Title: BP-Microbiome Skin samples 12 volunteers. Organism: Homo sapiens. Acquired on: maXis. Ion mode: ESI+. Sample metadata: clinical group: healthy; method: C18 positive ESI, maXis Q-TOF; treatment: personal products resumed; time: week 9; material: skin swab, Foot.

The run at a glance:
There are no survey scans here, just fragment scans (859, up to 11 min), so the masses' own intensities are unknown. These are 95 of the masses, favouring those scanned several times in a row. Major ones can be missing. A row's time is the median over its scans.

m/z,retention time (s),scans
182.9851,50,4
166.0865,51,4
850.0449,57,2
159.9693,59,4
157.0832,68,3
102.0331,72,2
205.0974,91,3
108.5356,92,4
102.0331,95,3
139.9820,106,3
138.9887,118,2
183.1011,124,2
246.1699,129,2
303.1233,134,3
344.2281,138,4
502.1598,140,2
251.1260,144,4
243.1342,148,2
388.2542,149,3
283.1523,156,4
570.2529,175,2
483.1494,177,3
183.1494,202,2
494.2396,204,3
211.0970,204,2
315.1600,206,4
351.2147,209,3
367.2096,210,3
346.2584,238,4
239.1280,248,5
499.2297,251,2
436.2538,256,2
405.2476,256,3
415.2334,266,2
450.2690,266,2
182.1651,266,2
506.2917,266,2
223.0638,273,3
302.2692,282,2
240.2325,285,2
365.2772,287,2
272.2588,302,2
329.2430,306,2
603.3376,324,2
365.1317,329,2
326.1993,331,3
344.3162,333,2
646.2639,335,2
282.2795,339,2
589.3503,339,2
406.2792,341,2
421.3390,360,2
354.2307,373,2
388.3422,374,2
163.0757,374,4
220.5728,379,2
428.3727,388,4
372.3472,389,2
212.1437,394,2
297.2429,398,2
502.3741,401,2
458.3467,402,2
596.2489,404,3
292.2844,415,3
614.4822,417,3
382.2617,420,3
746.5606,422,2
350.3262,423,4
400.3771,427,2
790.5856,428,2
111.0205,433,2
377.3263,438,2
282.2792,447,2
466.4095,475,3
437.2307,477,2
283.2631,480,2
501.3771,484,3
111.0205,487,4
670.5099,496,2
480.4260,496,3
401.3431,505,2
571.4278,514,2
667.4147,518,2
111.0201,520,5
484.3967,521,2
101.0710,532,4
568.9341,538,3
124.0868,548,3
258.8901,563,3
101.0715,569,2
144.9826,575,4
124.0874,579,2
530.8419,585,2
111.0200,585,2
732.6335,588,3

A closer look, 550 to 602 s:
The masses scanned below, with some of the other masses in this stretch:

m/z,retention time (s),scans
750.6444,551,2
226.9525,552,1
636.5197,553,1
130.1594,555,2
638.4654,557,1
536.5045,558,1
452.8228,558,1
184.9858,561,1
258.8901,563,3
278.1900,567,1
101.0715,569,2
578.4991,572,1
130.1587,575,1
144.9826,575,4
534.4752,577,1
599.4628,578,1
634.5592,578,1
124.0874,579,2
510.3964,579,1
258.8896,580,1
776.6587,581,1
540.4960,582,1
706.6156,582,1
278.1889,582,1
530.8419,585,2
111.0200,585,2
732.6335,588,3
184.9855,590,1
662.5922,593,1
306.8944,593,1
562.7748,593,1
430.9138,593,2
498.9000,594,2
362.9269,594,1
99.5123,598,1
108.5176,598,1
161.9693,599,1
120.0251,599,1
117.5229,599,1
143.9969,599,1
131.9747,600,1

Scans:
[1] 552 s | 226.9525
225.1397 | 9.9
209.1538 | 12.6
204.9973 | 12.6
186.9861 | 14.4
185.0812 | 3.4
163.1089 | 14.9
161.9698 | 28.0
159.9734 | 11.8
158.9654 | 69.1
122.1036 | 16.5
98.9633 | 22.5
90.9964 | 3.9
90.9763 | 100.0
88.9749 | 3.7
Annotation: Likely salt cluster ion.

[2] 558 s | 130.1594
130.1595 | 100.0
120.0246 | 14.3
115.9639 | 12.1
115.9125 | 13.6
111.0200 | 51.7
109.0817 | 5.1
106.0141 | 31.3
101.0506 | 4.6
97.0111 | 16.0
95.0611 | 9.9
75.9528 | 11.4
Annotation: Best ion formula, uncertain: C8H20N+. Some main peaks are unassigned, so the spectrum may be mixed.

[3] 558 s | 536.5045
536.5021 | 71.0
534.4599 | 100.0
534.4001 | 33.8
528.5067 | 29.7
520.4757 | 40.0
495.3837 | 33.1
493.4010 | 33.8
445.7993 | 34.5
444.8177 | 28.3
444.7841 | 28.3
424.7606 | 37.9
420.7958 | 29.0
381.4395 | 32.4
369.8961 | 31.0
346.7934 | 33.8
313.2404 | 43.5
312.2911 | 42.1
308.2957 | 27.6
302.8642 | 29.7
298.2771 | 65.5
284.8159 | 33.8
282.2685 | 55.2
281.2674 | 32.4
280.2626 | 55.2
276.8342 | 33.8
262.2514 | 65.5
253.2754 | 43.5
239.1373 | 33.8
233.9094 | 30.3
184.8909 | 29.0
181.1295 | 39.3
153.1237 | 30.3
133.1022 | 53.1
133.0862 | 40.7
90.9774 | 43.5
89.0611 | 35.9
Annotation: Best ion formula, uncertain: C34H66NO3+. A better scan would help confirm this. Some main peaks are unassigned, so the spectrum may be mixed.

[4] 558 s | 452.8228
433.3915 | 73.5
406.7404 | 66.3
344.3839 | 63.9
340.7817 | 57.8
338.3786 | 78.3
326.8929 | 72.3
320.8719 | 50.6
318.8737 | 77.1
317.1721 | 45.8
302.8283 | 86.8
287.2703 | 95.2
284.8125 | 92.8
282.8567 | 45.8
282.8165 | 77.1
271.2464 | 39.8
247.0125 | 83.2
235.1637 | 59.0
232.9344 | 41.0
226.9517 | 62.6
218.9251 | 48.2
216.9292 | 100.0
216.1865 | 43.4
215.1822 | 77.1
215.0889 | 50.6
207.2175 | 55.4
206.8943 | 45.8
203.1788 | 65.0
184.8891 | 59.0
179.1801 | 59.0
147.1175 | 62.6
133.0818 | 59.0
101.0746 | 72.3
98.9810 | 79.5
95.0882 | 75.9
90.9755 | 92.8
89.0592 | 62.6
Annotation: Fragments with one fitting formula: 147.1175 C11H15+, 89.0592 C4H9O2+. Often a marker: 89.0592 (polyethylene glycol unit); isomers are possible.

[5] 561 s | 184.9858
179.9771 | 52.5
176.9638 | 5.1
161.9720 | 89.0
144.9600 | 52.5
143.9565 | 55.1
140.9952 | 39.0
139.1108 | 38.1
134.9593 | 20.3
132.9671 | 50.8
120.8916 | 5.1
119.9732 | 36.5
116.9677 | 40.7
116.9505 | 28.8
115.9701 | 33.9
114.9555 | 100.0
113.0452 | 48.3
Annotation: Likely inorganic or metal-containing ion. A better scan would help confirm this.

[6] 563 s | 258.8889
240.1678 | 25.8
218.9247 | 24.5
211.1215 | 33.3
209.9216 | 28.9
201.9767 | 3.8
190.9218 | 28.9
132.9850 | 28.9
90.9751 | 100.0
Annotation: Likely inorganic or metal-containing ion. A better scan would help confirm this.

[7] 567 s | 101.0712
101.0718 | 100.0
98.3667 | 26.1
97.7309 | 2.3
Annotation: Best ion formula, uncertain: C4H9N2O+. A better scan would help confirm this.

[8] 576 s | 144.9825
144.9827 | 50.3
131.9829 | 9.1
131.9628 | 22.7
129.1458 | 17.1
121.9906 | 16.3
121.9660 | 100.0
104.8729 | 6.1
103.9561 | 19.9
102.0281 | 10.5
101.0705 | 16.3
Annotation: Reads as iron adduct ion (FeC3H7NO2+).

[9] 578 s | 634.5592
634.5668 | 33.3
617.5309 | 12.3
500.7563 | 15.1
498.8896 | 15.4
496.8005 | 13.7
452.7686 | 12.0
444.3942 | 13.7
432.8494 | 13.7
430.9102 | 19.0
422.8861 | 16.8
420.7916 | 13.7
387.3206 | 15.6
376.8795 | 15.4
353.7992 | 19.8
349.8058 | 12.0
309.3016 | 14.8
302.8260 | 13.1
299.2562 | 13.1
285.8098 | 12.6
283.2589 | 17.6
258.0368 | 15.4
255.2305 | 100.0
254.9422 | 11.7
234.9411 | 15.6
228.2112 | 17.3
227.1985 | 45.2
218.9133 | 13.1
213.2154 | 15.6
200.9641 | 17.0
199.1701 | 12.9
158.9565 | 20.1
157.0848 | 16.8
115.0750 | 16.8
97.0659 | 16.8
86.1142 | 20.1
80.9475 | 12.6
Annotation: Losses from the precursor: NH3 to 617.5309. Fragments with one fitting formula: 97.0659 C6H9O+.

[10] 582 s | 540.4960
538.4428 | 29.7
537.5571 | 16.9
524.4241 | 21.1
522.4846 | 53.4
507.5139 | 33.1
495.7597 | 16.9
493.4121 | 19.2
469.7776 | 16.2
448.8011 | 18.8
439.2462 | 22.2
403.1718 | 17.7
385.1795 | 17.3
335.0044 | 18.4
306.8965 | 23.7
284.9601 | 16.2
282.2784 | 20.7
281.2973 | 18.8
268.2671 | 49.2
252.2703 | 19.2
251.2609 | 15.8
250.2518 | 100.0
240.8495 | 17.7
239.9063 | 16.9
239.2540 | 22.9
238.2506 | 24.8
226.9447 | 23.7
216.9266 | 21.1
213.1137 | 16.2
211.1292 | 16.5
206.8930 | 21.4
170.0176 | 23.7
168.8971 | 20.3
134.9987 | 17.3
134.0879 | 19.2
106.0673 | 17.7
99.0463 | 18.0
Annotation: Best ion formula, uncertain: C33H66NO4+. Some main peaks are unassigned, so the spectrum may be mixed.

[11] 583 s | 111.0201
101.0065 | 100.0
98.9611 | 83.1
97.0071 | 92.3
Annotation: Best ion formula, uncertain: C2H8O3P+. A better scan would help confirm this. Some main peaks are unassigned, so the spectrum may be mixed.

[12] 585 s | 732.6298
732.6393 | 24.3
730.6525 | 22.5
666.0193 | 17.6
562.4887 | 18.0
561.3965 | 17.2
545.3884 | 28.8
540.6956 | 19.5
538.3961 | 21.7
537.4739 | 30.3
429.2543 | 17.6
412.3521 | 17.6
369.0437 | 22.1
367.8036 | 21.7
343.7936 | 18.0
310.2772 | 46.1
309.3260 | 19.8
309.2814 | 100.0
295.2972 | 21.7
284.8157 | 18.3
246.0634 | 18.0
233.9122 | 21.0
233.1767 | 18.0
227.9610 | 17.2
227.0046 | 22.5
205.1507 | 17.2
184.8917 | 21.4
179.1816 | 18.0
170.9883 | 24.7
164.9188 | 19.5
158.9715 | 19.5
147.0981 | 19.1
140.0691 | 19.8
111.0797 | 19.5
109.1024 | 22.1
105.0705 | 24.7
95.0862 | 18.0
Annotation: Fragments with one fitting formula: 109.1024 C8H13+, 105.0705 C8H9+, 95.0862 C7H11+.

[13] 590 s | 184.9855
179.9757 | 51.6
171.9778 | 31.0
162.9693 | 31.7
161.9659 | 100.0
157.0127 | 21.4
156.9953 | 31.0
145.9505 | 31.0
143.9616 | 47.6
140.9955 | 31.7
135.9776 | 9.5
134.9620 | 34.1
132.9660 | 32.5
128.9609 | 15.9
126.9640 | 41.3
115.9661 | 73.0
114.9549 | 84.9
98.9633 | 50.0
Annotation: Likely inorganic or metal-containing ion. A better scan would help confirm this.

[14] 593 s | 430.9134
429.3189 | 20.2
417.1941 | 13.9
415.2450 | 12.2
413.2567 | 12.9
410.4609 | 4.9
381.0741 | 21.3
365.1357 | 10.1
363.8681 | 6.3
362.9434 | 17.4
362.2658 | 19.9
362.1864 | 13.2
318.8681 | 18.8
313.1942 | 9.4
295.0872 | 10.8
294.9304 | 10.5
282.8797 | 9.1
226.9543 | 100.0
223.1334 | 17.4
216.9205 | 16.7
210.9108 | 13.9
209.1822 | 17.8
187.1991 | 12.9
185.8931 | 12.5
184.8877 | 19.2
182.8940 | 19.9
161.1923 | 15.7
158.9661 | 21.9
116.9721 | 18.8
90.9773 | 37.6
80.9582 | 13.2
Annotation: Likely salt cluster ion. A better scan would help confirm this.

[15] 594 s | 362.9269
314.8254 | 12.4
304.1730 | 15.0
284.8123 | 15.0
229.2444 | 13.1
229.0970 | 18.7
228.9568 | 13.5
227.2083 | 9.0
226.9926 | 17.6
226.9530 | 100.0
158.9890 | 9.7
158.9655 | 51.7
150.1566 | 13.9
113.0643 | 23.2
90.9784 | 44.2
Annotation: Likely salt cluster ion.

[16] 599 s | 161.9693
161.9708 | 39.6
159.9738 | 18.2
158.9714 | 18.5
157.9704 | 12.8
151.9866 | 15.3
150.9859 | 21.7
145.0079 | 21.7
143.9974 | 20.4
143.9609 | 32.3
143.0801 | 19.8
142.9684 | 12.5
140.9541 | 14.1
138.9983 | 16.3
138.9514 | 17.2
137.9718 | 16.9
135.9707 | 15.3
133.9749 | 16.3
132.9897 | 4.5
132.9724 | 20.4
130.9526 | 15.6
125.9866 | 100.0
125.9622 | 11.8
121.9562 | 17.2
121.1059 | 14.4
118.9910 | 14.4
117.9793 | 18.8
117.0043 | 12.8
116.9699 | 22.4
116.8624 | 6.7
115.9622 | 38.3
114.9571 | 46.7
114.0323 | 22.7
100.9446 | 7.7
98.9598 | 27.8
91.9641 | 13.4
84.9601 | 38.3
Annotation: Likely inorganic or metal-containing ion. A better scan would help confirm this.

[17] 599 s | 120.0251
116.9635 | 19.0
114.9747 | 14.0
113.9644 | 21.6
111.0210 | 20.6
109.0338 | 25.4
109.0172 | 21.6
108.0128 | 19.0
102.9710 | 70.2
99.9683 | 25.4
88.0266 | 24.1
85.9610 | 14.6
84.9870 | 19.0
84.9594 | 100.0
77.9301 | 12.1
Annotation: Likely inorganic or metal-containing ion. A better scan would help confirm this.

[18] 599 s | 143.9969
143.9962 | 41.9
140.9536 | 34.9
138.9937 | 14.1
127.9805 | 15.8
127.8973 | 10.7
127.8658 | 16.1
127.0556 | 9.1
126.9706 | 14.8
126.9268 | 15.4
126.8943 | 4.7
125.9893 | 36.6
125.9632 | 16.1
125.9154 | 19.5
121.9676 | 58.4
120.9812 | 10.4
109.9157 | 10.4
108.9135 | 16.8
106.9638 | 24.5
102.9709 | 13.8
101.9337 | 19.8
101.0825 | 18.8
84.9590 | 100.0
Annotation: Likely inorganic or metal-containing ion. A better scan would help confirm this.

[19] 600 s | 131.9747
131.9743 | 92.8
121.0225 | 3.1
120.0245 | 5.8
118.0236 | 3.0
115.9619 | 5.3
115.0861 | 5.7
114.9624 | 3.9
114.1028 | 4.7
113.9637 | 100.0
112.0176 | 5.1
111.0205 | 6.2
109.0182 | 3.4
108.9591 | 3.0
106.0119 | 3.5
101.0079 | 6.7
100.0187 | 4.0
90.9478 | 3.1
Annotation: Likely inorganic or metal-containing ion.

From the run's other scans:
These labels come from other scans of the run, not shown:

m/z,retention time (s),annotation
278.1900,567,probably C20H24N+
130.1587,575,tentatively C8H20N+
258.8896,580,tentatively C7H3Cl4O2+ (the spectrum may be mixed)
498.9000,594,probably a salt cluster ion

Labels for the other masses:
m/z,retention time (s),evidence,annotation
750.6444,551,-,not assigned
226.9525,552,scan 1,probably a salt cluster ion
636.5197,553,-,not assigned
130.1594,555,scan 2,tentatively C8H20N+ (the spectrum may be mixed)
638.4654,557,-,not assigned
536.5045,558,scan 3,tentatively C34H66NO3+ (the spectrum may be mixed)
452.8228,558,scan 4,not assigned
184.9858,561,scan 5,probably an inorganic or metal-containing ion
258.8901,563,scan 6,probably an inorganic or metal-containing ion
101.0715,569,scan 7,tentatively C4H9N2O+
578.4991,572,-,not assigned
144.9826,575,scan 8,probably an iron adduct ion
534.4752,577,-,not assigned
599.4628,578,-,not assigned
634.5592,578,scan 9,not assigned
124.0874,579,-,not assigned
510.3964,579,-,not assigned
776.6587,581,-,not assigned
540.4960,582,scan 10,tentatively C33H66NO4+ (the spectrum may be mixed)
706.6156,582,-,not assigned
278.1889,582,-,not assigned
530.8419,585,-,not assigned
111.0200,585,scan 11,tentatively C2H8O3P+ (the spectrum may be mixed)
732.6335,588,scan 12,not assigned
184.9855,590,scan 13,probably an inorganic or metal-containing ion
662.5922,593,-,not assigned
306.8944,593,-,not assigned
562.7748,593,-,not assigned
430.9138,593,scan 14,probably a salt cluster ion
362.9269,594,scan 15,probably a salt cluster ion
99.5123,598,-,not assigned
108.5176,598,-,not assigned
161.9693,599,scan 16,probably an inorganic or metal-containing ion
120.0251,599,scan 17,probably an inorganic or metal-containing ion
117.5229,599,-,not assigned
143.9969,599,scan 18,probably an inorganic or metal-containing ion
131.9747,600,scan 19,probably an inorganic or metal-containing ion